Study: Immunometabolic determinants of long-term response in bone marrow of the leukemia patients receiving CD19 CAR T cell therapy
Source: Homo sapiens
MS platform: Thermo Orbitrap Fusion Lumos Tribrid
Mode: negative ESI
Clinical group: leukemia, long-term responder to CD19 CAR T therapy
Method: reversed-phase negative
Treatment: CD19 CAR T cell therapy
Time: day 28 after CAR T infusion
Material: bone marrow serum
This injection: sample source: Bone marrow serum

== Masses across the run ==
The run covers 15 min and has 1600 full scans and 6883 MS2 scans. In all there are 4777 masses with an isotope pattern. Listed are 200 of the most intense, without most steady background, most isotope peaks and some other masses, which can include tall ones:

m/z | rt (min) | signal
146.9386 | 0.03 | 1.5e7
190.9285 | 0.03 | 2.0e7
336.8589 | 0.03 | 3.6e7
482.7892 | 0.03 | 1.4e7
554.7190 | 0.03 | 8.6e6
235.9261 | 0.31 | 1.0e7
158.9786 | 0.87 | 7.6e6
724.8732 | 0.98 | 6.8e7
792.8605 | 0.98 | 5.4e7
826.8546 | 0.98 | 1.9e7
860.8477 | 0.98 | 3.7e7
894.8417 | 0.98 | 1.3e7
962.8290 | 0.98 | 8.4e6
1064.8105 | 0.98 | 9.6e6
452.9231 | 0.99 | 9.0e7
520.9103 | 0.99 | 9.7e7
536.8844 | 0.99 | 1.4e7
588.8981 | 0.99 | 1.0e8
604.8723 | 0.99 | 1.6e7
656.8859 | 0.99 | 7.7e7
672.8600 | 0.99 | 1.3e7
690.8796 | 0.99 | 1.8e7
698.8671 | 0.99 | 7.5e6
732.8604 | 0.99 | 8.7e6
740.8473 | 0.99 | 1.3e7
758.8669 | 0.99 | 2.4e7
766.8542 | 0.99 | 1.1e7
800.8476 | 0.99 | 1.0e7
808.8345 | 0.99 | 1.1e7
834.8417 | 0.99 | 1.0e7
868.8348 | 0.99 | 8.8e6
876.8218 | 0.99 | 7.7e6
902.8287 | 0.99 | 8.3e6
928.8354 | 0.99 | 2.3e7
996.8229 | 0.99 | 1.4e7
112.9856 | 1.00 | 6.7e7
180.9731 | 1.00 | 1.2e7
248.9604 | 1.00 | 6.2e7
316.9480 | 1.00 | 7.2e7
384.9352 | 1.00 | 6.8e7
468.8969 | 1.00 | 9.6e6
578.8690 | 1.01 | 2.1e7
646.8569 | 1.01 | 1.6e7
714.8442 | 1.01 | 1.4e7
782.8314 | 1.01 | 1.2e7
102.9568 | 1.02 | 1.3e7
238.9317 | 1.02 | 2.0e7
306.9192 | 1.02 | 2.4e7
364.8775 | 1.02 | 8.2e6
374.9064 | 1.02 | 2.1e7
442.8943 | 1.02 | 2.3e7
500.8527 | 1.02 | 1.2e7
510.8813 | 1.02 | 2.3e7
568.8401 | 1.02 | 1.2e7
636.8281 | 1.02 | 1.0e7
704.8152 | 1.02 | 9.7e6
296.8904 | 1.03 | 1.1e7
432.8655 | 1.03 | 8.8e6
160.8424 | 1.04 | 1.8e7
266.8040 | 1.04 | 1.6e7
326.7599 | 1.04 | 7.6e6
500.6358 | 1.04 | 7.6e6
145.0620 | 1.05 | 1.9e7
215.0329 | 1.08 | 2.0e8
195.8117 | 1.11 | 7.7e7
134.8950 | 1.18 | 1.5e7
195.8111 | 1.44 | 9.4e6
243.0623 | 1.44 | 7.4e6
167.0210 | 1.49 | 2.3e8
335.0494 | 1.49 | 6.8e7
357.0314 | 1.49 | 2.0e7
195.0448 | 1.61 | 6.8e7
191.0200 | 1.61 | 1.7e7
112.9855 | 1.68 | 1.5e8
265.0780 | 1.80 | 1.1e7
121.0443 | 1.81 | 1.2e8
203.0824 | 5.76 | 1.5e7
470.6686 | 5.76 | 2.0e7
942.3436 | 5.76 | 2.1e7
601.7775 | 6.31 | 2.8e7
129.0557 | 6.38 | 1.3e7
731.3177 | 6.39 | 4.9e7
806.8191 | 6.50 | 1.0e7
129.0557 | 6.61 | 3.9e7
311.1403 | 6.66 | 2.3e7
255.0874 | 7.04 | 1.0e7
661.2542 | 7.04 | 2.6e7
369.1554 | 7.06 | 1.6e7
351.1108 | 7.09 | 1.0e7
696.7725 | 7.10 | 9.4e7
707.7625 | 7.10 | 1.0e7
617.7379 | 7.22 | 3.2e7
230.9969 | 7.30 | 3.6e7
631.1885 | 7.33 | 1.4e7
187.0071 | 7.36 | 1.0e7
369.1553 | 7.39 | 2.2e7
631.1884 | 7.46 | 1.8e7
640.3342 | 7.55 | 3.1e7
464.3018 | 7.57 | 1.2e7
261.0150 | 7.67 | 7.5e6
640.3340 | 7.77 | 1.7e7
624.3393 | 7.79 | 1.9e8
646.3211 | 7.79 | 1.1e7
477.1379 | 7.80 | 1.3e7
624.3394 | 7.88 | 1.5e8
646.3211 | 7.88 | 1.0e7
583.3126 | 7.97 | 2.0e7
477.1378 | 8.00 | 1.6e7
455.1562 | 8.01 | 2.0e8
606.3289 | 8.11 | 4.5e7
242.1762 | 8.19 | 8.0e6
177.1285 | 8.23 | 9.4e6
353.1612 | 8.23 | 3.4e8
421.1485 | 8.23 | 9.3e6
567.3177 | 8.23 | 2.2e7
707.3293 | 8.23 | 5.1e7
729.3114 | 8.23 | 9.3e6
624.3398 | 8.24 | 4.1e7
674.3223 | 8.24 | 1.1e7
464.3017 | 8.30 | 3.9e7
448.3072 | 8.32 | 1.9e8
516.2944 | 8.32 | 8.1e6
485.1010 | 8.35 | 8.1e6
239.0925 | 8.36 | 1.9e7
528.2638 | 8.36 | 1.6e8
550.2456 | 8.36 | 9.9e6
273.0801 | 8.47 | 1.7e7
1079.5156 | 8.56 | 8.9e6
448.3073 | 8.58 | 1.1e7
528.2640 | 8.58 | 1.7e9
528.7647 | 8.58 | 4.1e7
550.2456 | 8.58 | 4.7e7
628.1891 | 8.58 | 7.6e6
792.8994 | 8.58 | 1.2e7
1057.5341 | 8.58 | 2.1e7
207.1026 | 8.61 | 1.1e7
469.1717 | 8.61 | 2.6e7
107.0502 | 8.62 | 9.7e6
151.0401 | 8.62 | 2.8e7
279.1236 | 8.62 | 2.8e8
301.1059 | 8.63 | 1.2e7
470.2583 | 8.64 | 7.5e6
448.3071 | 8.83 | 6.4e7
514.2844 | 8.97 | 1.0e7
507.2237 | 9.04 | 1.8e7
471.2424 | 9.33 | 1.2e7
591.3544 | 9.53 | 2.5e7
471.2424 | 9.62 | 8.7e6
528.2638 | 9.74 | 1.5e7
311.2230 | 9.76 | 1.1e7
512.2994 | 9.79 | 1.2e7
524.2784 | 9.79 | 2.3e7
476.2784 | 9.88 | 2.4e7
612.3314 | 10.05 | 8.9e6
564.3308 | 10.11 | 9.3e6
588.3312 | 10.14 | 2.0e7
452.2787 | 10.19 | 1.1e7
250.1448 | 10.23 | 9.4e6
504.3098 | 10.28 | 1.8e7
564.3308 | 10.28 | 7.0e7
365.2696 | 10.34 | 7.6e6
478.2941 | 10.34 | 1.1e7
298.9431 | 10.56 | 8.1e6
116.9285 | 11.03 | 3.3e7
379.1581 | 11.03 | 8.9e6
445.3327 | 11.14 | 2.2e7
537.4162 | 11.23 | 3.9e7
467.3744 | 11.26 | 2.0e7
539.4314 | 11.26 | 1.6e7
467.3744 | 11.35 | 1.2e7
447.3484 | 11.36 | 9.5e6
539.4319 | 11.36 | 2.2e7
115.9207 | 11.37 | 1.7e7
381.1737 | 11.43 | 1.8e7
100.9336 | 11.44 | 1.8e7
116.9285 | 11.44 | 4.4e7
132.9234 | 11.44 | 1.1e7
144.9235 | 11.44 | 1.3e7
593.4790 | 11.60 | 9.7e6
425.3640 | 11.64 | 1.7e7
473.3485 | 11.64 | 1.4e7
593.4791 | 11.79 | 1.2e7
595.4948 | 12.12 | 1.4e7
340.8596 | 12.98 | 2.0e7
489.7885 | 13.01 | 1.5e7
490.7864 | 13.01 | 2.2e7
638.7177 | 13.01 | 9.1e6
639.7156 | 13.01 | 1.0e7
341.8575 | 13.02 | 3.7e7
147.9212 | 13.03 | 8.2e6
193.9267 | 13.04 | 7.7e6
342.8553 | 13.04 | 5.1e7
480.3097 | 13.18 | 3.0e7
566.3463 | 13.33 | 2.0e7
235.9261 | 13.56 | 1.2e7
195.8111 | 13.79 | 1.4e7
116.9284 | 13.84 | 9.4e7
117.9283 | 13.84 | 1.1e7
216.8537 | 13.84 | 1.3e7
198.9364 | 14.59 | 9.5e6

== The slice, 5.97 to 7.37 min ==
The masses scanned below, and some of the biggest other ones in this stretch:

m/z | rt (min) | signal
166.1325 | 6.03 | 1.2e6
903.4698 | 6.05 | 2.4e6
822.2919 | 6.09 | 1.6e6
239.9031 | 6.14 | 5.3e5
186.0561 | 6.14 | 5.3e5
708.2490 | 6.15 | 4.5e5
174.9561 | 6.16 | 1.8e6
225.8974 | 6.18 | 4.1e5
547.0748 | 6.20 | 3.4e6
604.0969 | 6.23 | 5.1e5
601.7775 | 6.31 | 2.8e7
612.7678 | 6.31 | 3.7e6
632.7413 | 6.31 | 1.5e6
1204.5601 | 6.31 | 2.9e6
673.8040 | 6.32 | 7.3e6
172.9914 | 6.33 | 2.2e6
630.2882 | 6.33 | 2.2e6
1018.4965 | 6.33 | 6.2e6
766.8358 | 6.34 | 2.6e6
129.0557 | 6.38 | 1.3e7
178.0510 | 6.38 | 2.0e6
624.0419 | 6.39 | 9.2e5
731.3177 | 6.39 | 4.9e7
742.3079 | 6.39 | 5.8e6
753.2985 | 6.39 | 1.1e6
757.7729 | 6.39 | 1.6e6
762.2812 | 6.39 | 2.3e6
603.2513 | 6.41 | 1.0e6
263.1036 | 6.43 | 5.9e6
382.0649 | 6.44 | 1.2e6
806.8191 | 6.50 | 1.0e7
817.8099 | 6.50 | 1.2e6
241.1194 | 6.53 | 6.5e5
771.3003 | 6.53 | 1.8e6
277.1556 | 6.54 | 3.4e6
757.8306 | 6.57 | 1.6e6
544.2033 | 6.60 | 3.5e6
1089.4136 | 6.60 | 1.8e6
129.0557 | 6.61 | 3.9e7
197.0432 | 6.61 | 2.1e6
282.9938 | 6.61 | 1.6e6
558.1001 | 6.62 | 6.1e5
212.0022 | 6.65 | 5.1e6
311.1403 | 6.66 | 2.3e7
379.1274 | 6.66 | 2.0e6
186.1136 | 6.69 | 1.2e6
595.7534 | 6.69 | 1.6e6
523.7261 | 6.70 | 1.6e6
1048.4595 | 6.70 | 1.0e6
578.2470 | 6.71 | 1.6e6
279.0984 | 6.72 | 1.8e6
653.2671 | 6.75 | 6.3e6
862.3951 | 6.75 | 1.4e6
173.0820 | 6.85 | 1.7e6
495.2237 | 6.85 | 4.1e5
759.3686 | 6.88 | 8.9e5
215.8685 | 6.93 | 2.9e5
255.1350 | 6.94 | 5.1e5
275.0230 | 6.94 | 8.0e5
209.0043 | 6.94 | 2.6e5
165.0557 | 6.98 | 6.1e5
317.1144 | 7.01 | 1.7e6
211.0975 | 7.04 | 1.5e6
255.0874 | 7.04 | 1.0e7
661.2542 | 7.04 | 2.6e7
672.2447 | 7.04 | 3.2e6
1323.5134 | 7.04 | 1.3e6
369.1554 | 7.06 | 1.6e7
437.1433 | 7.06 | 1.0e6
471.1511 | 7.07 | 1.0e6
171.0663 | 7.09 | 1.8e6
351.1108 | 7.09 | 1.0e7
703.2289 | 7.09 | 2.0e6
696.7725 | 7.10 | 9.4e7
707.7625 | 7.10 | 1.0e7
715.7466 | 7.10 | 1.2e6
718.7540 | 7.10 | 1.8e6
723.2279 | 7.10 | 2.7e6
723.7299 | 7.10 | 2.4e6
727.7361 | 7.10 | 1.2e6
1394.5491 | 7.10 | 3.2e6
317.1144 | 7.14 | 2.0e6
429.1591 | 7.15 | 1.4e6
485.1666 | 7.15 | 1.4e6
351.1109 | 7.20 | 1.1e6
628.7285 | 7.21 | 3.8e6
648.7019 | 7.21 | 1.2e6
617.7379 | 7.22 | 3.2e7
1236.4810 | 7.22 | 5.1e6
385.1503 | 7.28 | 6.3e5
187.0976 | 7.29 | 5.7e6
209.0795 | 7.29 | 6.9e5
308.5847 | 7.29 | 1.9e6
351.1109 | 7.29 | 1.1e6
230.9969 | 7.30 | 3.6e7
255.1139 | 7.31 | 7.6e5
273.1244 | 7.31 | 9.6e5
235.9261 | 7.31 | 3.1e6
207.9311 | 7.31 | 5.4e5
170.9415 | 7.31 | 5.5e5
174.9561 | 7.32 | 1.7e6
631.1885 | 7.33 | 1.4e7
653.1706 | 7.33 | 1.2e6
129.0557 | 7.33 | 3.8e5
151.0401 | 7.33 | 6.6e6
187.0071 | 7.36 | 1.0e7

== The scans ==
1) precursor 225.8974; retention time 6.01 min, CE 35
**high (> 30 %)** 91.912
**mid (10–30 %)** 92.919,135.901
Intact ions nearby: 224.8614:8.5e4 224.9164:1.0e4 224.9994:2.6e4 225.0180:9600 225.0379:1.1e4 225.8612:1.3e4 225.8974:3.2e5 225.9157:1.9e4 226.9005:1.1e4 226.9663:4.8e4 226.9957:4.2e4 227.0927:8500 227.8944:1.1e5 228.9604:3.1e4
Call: Reads as inorganic or metal-containing ion. Estimated probability 0.80.

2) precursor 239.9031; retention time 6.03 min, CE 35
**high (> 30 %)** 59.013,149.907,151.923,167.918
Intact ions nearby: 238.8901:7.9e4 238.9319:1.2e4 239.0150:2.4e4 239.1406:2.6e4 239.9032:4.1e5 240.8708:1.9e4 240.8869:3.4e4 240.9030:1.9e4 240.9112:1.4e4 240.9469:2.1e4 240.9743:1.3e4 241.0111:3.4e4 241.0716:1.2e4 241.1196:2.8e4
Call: Reads as inorganic or metal-containing ion. Estimated probability 0.65.

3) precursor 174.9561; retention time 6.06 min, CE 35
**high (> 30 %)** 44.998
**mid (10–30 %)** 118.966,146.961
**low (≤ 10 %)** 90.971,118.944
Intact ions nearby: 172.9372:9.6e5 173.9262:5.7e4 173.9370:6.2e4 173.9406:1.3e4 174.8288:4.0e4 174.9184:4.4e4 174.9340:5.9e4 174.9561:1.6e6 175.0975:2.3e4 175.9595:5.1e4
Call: Reads as inorganic or metal-containing ion. Estimated probability 0.80.

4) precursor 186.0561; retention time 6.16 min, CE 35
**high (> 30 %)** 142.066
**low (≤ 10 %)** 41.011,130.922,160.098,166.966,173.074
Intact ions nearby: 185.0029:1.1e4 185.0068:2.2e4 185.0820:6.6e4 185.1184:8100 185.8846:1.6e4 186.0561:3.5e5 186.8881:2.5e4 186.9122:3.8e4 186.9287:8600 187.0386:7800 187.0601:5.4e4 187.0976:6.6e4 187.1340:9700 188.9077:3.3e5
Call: C11H8NO2-; most likely C11H9NO2 as [M-H]-. No structure assigned. Estimated probability 0.99.
Assigned peaks:
  142.066 C10H8N-
Ranked candidates for C11H9NO2 [M-H]-:
  0.21 3-amino-2-naphthoic acid, Nc1cc2ccccc2cc1C(=O)O
  0.04 Indoleacrylic acid, O=C(O)C=Cc1c[nH]c2ccccc12
  0.75 something else

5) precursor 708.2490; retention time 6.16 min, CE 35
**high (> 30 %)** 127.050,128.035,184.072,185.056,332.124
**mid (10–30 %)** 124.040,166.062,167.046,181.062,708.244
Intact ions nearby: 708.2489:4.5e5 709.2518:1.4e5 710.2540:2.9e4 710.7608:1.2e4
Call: No annotation.

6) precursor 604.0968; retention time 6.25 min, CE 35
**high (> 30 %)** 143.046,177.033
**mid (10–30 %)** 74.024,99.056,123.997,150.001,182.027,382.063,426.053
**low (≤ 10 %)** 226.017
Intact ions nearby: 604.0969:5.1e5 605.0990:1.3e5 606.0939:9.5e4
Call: Unassigned.

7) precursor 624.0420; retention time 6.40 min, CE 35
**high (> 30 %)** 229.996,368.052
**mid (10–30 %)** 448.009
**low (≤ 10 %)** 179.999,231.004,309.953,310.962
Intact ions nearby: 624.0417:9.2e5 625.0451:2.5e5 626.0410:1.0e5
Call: No annotation.

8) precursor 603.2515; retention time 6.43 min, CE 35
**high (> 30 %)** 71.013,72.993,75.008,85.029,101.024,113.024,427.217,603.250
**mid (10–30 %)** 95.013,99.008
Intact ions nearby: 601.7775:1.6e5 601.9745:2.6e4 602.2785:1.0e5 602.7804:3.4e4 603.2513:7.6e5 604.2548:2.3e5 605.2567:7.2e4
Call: Formula candidates: C24H43O17- 0.64; C35H40O7P- 0.35. Assuming C24H43O17-: fragment formulas: 427.217 C18H35O11-, 113.024 C5H5O3-, 101.024 C4H5O3-, 99.008 C4H3O3-, 95.013 C5H3O2-, 85.029 C4H5O2-, 75.008 C2H3O3-, 72.993 C2HO3-, 71.013 C3H3O2-. Precursor loses C6H8O6 to 427.217.

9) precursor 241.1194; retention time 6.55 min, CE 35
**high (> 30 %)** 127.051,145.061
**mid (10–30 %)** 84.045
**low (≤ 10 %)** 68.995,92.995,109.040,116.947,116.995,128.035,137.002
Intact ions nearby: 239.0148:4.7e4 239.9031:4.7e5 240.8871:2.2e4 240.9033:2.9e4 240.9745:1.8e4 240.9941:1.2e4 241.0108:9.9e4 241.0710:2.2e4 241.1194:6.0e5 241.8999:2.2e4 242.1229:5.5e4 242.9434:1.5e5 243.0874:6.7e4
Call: C11H17N2O4-; most likely C11H18N2O4 as [M-H]-. No structure assigned. Estimated probability 0.95.
Assigned peaks:
  145.061 C5H9N2O3-
  128.035 C5H6NO3-
  127.051 C5H7N2O2-
  109.040 C5H5N2O-
  84.045 C4H6NO-
Ranked candidates for C11H18N2O4 [M-H]-:
  0.12 CCC=CCC(=O)NC(CCC(N)=O)C(=O)O (in silico)
  0.88 something else

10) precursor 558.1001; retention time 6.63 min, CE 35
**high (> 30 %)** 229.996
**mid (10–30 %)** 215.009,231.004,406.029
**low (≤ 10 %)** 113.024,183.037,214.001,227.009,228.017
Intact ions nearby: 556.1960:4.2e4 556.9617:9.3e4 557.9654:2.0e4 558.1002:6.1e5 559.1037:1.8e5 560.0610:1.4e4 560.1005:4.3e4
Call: Not annotated.

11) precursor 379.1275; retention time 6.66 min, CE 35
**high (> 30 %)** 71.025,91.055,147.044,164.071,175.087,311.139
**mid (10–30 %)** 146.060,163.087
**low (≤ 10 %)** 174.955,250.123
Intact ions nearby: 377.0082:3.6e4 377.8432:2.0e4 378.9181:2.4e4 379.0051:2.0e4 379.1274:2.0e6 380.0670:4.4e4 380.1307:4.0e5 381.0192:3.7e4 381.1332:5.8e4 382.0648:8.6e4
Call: [M-H+HCOONa]- of C18H20N2O3: Phe-Phe, NC(Cc1ccccc1)C(=O)NC(Cc1ccccc1)C(=O)O, or an isomer much like it. Estimated probability 0.93. Likely class: Carboxylic acids and derivatives. Another ion of the same compound would help confirm this.
Assigned peaks:
  311.139 C18H19N2O3-
  250.123 C17H16NO-
  175.087 C10H11N2O-
  164.071 C9H10NO2-
  163.087 C9H11N2O-
  147.044 C9H7O2-
  146.060 C9H8NO-
  91.055 C7H7-
  71.025 C2H3N2O-

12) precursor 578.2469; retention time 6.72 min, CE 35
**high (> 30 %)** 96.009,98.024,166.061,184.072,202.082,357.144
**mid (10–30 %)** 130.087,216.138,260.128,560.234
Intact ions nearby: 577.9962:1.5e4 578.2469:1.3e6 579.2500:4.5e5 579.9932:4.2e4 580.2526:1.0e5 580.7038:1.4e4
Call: Ion formula probably C26H36N5O10-. Estimated probability 0.51.
Assigned peaks:
  560.234 C26H34N5O9-
  357.144 C19H21N2O5-
  260.128 C15H18NO3-
  216.138 C14H18NO-
  202.082 C7H12N3O4-
  184.072 C7H10N3O3-
  166.061 C7H8N3O2-
  130.087 C6H12NO2-
  98.024 C4H4NO2-
  96.009 C4H2NO2-

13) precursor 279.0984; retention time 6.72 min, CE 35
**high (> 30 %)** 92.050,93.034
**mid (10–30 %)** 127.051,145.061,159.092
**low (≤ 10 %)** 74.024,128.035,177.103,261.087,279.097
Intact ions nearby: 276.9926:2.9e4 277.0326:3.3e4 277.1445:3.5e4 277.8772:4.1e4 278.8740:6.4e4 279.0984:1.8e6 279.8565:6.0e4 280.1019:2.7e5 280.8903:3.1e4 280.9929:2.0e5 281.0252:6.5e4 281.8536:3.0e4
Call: C13H15N2O5-; most likely C13H16N2O5 as [M-H]-. No structure assigned. Estimated probability 1.00.
Assigned peaks:
  279.097 C13H15N2O5- (precursor)
  177.103 C10H13N2O-
  159.092 C10H11N2-
  145.061 C5H9N2O3-
  128.035 C5H6NO3-
  127.051 C5H7N2O2-
  93.034 C6H5O-
  92.050 C6H6N-
  74.024 C2H4NO2-
Ranked candidates for C13H16N2O5 [M-H]-:
  0.22 5-amino-5-oxo-2-[(2-phenoxyacetyl)amino]pentanoic acid, NC(=O)CCC(NC(=O)COc1ccccc1)C(=O)O (in silico)
  0.78 something else

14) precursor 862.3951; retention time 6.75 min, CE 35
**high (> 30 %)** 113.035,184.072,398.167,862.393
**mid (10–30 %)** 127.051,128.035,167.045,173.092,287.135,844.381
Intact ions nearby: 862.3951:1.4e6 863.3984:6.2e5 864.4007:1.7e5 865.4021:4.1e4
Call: C38H56N9O14-; most likely C38H57N9O14 as [M-H]-. No structure assigned. Estimated probability 0.89.
Assigned peaks:
  862.393 C38H56N9O14- (precursor)
  844.381 C38H54N9O13-
  287.135 C11H19N4O5-
  184.072 C7H10N3O3-
  173.092 C7H13N2O3-
  167.045 C7H7N2O3-
  128.035 C5H6NO3-
  127.051 C5H7N2O2-
  113.035 C4H5N2O2-

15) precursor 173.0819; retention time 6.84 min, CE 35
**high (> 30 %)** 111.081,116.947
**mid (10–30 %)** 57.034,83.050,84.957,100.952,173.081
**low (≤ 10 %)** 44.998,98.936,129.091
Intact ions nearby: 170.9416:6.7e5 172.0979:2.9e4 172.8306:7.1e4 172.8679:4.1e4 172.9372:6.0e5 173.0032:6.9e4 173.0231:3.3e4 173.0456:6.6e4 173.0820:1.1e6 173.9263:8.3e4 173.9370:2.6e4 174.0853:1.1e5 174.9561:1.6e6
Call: C8H13O4-; most likely C8H14O4 as [M-H]-. No structure assigned. Estimated probability 0.98.
Assigned peaks:
  173.081 C8H13O4- (precursor)
  129.091 C7H13O2-
  111.081 C7H11O-
  83.050 C5H7O-
  57.034 C3H5O-
  44.998 CHO2-
Ranked candidates for C8H14O4 [M-H]-:
  0.45 Suberic acid, O=C(O)CCCCCCC(=O)O
  0.55 something else

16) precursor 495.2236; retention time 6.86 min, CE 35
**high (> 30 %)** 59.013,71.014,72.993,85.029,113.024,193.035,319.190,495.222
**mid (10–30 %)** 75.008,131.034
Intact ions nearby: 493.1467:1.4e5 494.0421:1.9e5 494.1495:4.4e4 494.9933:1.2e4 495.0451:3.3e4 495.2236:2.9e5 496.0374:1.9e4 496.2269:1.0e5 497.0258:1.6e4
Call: C25H35O10-; most likely C25H36O10 as [M-H]-. No structure assigned. Estimated probability 0.94.
Assigned peaks:
  495.222 C25H35O10- (precursor)
  319.190 C19H27O4-
  193.035 C6H9O7-
  131.034 C5H7O4-
  113.024 C5H5O3-
  85.029 C4H5O2-
  75.008 C2H3O3-
  72.993 C2HO3-
  71.014 C3H3O2-
  59.013 C2H3O2-

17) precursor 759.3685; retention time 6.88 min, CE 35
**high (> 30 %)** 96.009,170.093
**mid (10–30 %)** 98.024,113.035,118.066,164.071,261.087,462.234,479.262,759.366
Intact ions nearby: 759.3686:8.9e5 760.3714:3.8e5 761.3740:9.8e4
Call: C35H51N8O11-; most likely C35H52N8O11 as [M-H]-. No structure assigned. Estimated probability 0.92.
Assigned peaks:
  759.366 C35H51N8O11- (precursor)
  462.234 C22H32N5O6-
  261.087 C13H13N2O4-
  170.093 C7H12N3O2-
  164.071 C9H10NO2-
  118.066 C8H8N-
  113.035 C4H5N2O2-
  98.024 C4H4NO2-
  96.009 C4H2NO2-

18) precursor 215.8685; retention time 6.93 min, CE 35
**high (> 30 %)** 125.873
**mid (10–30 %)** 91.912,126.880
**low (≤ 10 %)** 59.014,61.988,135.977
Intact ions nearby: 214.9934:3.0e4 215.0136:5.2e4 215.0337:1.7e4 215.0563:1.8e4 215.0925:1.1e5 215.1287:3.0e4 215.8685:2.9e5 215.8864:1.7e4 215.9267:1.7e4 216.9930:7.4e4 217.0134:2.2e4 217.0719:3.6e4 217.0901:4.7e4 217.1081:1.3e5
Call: Reads as inorganic or metal-containing ion. Estimated probability 0.80.

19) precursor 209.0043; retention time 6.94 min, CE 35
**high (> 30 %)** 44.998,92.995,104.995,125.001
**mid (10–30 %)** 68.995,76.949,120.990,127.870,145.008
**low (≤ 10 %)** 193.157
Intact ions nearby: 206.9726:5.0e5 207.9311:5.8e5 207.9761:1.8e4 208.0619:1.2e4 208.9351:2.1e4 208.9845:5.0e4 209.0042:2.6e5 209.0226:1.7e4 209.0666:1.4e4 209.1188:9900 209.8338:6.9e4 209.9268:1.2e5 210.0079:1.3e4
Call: The ion is C5H3F6O2-. Estimated probability 0.98.
Assigned peaks:
  145.008 C4H2F5-
  125.001 C4HF4-
  120.990 C4F3O-
  104.995 C4F3-
  92.995 C3F3-
  68.995 CF3-
  44.998 CHO2-

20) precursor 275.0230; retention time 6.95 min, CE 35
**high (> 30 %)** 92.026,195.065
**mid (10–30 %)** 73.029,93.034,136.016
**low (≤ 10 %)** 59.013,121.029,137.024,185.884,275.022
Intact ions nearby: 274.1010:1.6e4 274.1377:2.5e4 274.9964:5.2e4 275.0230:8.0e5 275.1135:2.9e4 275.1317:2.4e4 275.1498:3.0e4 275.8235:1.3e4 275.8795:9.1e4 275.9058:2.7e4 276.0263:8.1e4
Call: C10H11O7S-; most likely C10H12O7S as [M-H]-. No structure assigned. Estimated probability 0.99. Likely class: Benzene and substituted derivatives.
Assigned peaks:
  275.022 C10H11O7S- (precursor)
  195.065 C10H11O4-
  137.024 C7H5O3-
  136.016 C7H4O3-•
  121.029 C7H5O2-
  93.034 C6H5O-
  92.026 C6H4O-•
  73.029 C3H5O2-
Ranked candidates for C10H12O7S [M-H]-:
  0.12 COCCOC(=O)c1ccc(OS(=O)(=O)O)cc1 (in silico)
  0.88 something else

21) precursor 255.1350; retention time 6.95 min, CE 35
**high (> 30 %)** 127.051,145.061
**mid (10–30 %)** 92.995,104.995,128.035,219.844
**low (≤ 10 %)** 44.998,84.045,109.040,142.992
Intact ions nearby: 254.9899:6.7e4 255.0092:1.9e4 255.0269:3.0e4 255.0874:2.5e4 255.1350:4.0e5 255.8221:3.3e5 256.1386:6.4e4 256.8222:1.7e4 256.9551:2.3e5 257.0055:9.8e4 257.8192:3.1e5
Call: Ion formula probably C12H19N2O4-. The call may need more than this one scan. Estimated probability 0.83. The spectrum may be mixed.
Assigned peaks:
  145.061 C5H9N2O3-
  128.035 C5H6NO3-
  127.051 C5H7N2O2-
  109.040 C5H5N2O-
  84.045 C4H6NO-
  44.998 CHO2-
Ranked candidates for C12H20N2O4 [M-H]-:
  0.08 5-amino-2-(hept-2-enoylamino)-5-oxopentanoic acid, CCCCC=CC(=O)NC(CCC(N)=O)C(=O)O (in silico)
  0.05 N(2)-[(2E)-3-methylhex-2-enoyl]-glutamine, CCCC(C)=CC(=O)NC(CCC(N)=O)C(=O)O
  0.87 something else

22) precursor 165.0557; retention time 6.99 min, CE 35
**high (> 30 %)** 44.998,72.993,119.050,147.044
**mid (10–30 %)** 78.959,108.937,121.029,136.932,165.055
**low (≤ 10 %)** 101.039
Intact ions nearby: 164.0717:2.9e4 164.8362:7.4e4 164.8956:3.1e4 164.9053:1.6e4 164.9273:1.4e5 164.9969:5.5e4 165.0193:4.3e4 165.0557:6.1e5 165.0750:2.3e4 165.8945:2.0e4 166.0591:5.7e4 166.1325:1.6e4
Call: The ion is C9H9O3-. Estimated probability 1.00.
Assigned peaks:
  165.055 C9H9O3- (precursor)
  147.044 C9H7O2-
  121.029 C7H5O2-
  119.050 C8H7O-
  101.039 C8H5-
  72.993 C2HO3-
  44.998 CHO2-

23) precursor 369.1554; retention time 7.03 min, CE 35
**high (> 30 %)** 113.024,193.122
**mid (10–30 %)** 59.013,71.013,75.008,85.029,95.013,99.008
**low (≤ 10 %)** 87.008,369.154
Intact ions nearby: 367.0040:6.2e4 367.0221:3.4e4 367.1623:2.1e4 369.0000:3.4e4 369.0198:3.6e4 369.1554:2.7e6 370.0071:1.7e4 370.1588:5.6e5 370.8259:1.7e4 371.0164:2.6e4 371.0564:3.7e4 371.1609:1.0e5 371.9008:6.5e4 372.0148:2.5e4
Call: C18H25O8-; most likely C18H26O8 as [M-H]-. No structure assigned. Estimated probability 0.99. Likely class: Organooxygen compounds.
Assigned peaks:
  369.154 C18H25O8- (precursor)
  193.122 C12H17O2-
  113.024 C5H5O3-
  99.008 C4H3O3-
  95.013 C5H3O2-
  87.008 C3H3O3-
  85.029 C4H5O2-
  75.008 C2H3O3-
  71.013 C3H3O2-
  59.013 C2H3O2-

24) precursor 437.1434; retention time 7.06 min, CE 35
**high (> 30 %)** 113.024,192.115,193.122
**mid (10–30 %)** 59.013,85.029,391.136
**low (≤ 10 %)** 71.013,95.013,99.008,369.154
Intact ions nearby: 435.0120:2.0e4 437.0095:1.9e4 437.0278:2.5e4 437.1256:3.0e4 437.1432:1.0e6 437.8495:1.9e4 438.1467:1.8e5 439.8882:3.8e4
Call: Appears at about the same time as scan 23, and the two masses fit one molecule, C18H26O8, as [M-H]- there and [M-H+HCOONa]- here. That would make the ion C19H26NaO10-.
Assigned peaks:
  391.136 C18H24NaO8-
  369.154 C18H25O8-
  193.122 C12H17O2-
  192.115 C12H16O2-•
  113.024 C5H5O3-
  99.008 C4H3O3-
  95.013 C5H3O2-
  85.029 C4H5O2-
  71.013 C3H3O2-
  59.013 C2H3O2-

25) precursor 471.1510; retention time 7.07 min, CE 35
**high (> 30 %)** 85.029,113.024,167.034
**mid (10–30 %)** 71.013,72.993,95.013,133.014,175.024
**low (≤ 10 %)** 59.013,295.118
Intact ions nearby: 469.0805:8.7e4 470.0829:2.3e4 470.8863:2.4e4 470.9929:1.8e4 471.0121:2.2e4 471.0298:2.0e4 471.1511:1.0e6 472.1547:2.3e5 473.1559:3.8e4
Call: C21H27O12-; most likely C21H28O12 as [M-H]-. No structure assigned. Estimated probability 0.97.
Assigned peaks:
  295.118 C15H19O6-
  175.024 C6H7O6-
  167.034 C8H7O4-
  133.014 C4H5O5-
  113.024 C5H5O3-
  95.013 C5H3O2-
  85.029 C4H5O2-
  72.993 C2HO3-
  71.013 C3H3O2-
  59.013 C2H3O2-

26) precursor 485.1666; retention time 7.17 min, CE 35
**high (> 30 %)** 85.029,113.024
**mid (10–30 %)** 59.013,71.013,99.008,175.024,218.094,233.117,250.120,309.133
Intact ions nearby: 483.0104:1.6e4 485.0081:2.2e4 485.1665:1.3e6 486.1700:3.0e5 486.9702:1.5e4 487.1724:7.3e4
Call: The ion is C22H29O12-. Estimated probability 1.00.
Assigned peaks:
  309.133 C16H21O6-
  250.120 C14H18O4-•
  233.117 C14H17O3-
  218.094 C13H14O3-•
  175.024 C6H7O6-
  113.024 C5H5O3-
  99.008 C4H3O3-
  85.029 C4H5O2-
  71.013 C3H3O2-
  59.013 C2H3O2-

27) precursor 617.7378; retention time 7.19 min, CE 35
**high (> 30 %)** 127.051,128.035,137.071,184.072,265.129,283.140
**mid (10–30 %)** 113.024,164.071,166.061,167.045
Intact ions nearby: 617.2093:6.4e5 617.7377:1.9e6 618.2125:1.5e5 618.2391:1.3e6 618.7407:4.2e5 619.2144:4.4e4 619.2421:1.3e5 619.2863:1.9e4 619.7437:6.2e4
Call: Reads as multiply charged ion. Another ion of the same compound would help confirm this. Estimated probability 0.90. The spectrum may be mixed.

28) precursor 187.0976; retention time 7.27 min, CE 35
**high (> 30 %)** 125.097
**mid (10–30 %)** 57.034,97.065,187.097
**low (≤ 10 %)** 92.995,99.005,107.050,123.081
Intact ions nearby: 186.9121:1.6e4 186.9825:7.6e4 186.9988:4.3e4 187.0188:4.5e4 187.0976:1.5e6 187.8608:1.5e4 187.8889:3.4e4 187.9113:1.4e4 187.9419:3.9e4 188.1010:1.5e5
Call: Level 2: Azelaic acid | C9H16O4 | [M-H]- | O=C(O)CCCCCCCC(=O)O Could also be Aspinonene (CC(O)C=CC(O)(CO)C1OC1C).
Assigned peaks:
  187.097 C9H15O4- (precursor)
  125.097 C8H13O-
  123.081 C8H11O-
  97.065 C6H9O-
  57.034 C3H5O-

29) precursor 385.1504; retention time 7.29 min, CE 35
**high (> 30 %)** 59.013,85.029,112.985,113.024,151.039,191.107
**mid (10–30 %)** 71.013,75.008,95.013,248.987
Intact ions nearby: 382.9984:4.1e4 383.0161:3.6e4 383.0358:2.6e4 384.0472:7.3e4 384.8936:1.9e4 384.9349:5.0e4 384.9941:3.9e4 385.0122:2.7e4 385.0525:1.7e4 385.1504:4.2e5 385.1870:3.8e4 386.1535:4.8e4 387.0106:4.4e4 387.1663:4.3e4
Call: Ion formula probably C18H25O9-. Estimated probability 0.83.
Assigned peaks:
  191.107 C12H15O2-
  151.039 C8H7O3-
  113.024 C5H5O3-
  95.013 C5H3O2-
  85.029 C4H5O2-
  75.008 C2H3O3-
  71.013 C3H3O2-
  59.013 C2H3O2-

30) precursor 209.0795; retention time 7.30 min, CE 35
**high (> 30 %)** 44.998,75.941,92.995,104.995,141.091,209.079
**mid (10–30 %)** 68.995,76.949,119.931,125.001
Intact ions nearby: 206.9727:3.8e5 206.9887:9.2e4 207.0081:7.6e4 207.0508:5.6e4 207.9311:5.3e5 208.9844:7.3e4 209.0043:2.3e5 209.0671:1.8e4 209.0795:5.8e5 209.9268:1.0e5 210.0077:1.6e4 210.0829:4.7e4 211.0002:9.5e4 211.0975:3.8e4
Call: Elutes with scan 28, and together they fit one molecule, C9H16O4, as [M-H]- there and [M+Na-2H]- here. The ion is then C9H14NaO4-.
Assigned peaks:
  209.079 C9H14NaO4- (precursor)
  141.091 C8H13O2-
  104.995 C4H2NaO2-
  92.995 C3H2NaO2-
  68.995 CH2NaO2-
  44.998 CHO2-

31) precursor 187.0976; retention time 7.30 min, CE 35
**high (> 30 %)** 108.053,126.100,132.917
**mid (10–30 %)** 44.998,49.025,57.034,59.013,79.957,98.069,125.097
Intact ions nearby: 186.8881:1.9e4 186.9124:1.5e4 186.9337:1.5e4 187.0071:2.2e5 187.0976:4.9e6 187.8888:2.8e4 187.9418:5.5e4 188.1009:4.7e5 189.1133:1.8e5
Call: Ion formula probably C9H15O4-. Some main peaks are unassigned, so the spectrum may be mixed.

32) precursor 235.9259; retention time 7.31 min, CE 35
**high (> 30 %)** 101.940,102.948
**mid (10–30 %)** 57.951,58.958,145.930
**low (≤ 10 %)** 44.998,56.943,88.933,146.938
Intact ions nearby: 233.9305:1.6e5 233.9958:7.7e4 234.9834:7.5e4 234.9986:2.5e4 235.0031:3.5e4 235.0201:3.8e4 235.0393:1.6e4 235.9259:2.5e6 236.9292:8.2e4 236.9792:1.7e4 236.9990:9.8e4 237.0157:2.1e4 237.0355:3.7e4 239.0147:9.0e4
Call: Reads as inorganic or metal-containing ion. Estimated probability 0.80.

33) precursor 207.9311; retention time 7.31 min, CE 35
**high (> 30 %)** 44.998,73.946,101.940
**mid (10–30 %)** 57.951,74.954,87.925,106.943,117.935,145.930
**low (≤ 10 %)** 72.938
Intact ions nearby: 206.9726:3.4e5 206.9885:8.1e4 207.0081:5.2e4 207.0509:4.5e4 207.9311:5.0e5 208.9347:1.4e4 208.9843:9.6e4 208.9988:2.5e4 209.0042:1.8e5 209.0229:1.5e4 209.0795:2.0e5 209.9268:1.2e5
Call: Reads as inorganic or metal-containing ion. Estimated probability 0.80.

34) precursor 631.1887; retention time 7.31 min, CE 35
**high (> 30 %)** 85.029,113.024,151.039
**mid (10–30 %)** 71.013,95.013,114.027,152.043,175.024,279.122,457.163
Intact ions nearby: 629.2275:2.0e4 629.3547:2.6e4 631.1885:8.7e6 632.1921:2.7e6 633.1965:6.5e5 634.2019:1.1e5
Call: C27H35O17-; most likely C27H36O17 as [M-H]-. No structure assigned. Estimated probability 0.79.
Assigned peaks:
  279.122 C15H19O5-
  175.024 C6H7O6-
  151.039 C8H7O3-
  113.024 C5H5O3-
  95.013 C5H3O2-
  85.029 C4H5O2-
  71.013 C3H3O2-

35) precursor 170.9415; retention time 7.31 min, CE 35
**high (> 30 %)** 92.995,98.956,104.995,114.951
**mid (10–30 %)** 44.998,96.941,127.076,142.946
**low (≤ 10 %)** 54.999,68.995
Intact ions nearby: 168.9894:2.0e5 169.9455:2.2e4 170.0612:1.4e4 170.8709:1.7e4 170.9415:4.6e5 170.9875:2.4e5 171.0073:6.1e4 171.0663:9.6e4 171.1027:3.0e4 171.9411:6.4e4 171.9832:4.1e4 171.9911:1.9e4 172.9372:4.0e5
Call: Not annotated. The spectrum may be mixed.

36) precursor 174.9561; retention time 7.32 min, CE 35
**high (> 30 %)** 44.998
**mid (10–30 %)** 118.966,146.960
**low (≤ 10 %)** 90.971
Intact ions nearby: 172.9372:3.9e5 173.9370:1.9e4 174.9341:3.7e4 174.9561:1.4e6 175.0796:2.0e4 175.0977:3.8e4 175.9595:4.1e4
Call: Reads as inorganic or metal-containing ion. Estimated probability 0.80.

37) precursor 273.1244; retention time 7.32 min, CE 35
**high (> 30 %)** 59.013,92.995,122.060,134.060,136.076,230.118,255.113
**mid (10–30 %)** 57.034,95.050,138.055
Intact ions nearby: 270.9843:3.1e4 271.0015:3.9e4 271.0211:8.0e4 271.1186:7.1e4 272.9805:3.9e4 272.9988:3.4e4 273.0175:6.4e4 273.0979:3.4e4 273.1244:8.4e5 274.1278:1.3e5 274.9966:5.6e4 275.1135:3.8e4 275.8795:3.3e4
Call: Ion formula probably C15H17N2O3-. Estimated probability 0.51.
Assigned peaks:
  255.113 C15H15N2O2-
  230.118 C14H16NO2-
  138.055 C7H8NO2-
  136.076 C8H10NO-
  134.060 C8H8NO-
  122.060 C7H8NO-
  95.050 C6H7O-
  59.013 C2H3O2-
  57.034 C3H5O-

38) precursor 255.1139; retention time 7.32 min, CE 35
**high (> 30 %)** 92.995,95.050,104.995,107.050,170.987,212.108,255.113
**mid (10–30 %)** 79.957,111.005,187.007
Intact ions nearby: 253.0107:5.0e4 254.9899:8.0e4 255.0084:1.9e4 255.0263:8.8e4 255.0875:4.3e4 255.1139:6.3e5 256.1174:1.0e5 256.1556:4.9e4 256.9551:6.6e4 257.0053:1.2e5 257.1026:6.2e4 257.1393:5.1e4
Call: Comes out with scan 37, whose fragments include this mass, so it may be a piece broken off in the ion source. Without that clue: The ion is C15H15N2O2-. This scan alone may not settle the call. Some main peaks are unassigned, so the spectrum may be mixed.

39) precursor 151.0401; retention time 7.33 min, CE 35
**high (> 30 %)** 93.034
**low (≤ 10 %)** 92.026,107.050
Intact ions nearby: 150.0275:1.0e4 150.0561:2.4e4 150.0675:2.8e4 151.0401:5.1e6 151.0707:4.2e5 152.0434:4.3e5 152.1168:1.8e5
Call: Appears at about the same time as scan 34, whose fragments include this mass, so it may be a piece broken off in the ion source. From this scan alone: The ion is C8H7O3-. Estimated probability 1.00.
Assigned peaks:
  93.034 C6H5O-

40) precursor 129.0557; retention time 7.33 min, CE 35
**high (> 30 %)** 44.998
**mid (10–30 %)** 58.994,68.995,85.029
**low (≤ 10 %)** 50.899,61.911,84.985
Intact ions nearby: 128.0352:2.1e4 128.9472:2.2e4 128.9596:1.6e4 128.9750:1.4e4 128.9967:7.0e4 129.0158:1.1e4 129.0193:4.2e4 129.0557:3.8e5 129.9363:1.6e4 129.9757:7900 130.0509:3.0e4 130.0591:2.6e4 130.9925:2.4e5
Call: The ion is C6H9O3-. Estimated probability 0.99.
Assigned peaks:
  85.029 C4H5O2-
  44.998 CHO2-

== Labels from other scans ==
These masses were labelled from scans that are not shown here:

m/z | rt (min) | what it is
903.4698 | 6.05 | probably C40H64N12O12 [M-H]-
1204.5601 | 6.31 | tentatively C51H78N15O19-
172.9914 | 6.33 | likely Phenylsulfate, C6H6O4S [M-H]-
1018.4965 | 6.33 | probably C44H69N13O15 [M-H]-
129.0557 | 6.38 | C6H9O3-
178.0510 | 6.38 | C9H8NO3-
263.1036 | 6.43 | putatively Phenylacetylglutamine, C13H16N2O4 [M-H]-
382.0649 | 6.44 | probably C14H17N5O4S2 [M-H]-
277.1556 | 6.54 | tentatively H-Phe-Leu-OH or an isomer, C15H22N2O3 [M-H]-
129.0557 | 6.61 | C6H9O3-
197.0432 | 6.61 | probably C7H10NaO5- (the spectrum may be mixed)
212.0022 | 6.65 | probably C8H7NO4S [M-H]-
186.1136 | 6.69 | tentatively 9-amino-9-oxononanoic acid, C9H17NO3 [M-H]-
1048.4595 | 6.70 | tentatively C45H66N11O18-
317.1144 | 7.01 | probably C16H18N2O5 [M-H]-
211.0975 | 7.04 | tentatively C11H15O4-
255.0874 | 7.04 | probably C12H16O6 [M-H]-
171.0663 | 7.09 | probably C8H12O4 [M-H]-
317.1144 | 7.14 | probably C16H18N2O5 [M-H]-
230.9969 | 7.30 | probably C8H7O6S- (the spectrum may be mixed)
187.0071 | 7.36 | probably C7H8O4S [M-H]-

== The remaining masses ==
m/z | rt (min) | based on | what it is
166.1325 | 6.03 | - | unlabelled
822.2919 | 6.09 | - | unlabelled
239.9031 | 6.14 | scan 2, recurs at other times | probably an inorganic or metal-containing ion (perhaps background, or a peak's tail)
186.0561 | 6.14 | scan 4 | probably C11H9NO2 [M-H]-
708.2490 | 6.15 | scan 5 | unlabelled
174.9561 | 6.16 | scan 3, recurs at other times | probably an inorganic or metal-containing ion (perhaps background, or a peak's tail)
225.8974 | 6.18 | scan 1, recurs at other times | probably an inorganic or metal-containing ion (perhaps background, or a peak's tail)
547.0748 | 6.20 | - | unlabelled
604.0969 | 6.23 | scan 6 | unlabelled
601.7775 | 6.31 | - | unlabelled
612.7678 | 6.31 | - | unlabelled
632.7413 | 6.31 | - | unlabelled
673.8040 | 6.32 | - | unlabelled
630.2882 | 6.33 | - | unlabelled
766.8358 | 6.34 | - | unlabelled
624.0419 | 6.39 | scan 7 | unlabelled
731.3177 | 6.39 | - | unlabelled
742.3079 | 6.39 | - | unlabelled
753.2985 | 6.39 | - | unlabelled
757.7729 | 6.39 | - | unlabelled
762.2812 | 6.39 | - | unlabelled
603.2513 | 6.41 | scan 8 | unlabelled
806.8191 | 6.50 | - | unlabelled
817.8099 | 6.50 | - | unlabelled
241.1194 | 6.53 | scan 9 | probably C11H18N2O4 [M-H]-
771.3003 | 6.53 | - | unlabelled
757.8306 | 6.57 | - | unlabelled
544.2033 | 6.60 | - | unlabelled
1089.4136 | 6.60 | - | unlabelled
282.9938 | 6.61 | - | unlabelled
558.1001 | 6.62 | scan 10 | unlabelled
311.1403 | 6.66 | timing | probably [M-H]- of the molecule that gives 379.1274 (likely Phe-Phe or an isomer)
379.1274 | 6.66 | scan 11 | likely Phe-Phe or an isomer, C18H20N2O3 [M-H+HCOONa]-
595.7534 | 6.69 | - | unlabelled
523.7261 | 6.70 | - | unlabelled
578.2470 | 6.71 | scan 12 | tentatively C26H36N5O10-
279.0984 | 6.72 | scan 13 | probably C13H16N2O5 [M-H]-
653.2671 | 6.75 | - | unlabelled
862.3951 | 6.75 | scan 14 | probably C38H57N9O14 [M-H]-
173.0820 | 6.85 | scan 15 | probably C8H14O4 [M-H]-
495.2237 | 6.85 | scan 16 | probably C25H36O10 [M-H]-
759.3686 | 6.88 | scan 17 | probably C35H52N8O11 [M-H]-
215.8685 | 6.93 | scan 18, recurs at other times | probably an inorganic or metal-containing ion (perhaps background, or a peak's tail)
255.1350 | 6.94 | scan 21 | tentatively C12H19N2O4- (the spectrum may be mixed)
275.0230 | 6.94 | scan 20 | probably C10H12O7S [M-H]-
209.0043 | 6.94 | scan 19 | C5H3F6O2-
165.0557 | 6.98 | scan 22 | C9H9O3-
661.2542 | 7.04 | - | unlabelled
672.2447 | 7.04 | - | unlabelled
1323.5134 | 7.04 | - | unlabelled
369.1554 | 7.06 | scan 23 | probably C18H26O8 [M-H]-
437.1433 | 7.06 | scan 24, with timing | probably [M-H+HCOONa]- of the molecule that gives 369.1554 (C18H26O8)
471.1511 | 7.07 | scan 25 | probably C21H28O12 [M-H]-
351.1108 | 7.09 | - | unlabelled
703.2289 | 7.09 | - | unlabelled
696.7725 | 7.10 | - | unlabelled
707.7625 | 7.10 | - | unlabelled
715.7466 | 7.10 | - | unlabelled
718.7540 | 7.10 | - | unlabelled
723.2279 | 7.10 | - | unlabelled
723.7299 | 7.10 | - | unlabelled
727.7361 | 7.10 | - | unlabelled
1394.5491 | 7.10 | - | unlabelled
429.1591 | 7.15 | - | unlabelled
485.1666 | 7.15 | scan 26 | C22H29O12-
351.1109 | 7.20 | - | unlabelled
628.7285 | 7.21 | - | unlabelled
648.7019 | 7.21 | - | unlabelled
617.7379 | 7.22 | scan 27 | probably a multiply charged ion
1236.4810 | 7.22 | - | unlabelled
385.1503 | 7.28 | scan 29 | tentatively C18H25O9-
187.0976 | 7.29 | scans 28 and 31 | putatively Azelaic acid or an isomer, C9H16O4 [M-H]-
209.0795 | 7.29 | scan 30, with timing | probably [M+Na-2H]- of the molecule that gives 187.0976 (putatively Azelaic acid or an isomer)
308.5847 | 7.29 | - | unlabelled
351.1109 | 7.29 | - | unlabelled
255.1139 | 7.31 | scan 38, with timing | C15H15N2O2-, probably an in-source fragment of the molecule that gives 273.1244 (tentatively C15H17N2O3-)
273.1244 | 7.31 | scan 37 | tentatively C15H17N2O3-
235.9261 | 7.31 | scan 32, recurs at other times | probably an inorganic or metal-containing ion (perhaps background, or a peak's tail)
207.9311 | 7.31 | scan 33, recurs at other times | probably an inorganic or metal-containing ion (perhaps background, or a peak's tail)
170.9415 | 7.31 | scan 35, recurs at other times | unlabelled (perhaps background, or a peak's tail)
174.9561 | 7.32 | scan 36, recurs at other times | probably an inorganic or metal-containing ion (perhaps background, or a peak's tail)
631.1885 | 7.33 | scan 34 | probably C27H36O17 [M-H]-
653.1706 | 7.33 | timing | probably [M+Na-2H]- of the molecule that gives 631.1885 (C27H36O17)
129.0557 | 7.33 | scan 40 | C6H9O3-
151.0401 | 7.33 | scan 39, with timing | C8H7O3-, probably an in-source fragment of the molecule that gives 631.1885 (C27H36O17)

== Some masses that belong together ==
- At 6.66 min, 2 masses probably come from one molecule, likely Phe-Phe or an isomer (C18H20N2O3): 379.1274 [M-H+HCOONa]- and 311.1403 [M-H]-.
- At 7.06 min, 2 masses probably come from one molecule, C18H26O8: 369.1554 [M-H]- and 437.1433 [M-H+HCOONa]-.
- At 7.29 min, 2 masses probably come from one molecule, putatively Azelaic acid or an isomer (C9H16O4): 187.0976 [M-H]- and 209.0795 [M+Na-2H]-.
- At 7.33 min, 3 masses probably come from one molecule, C27H36O17: 631.1885 [M-H]-, 653.1706 [M+Na-2H]- and 151.0401 fragment.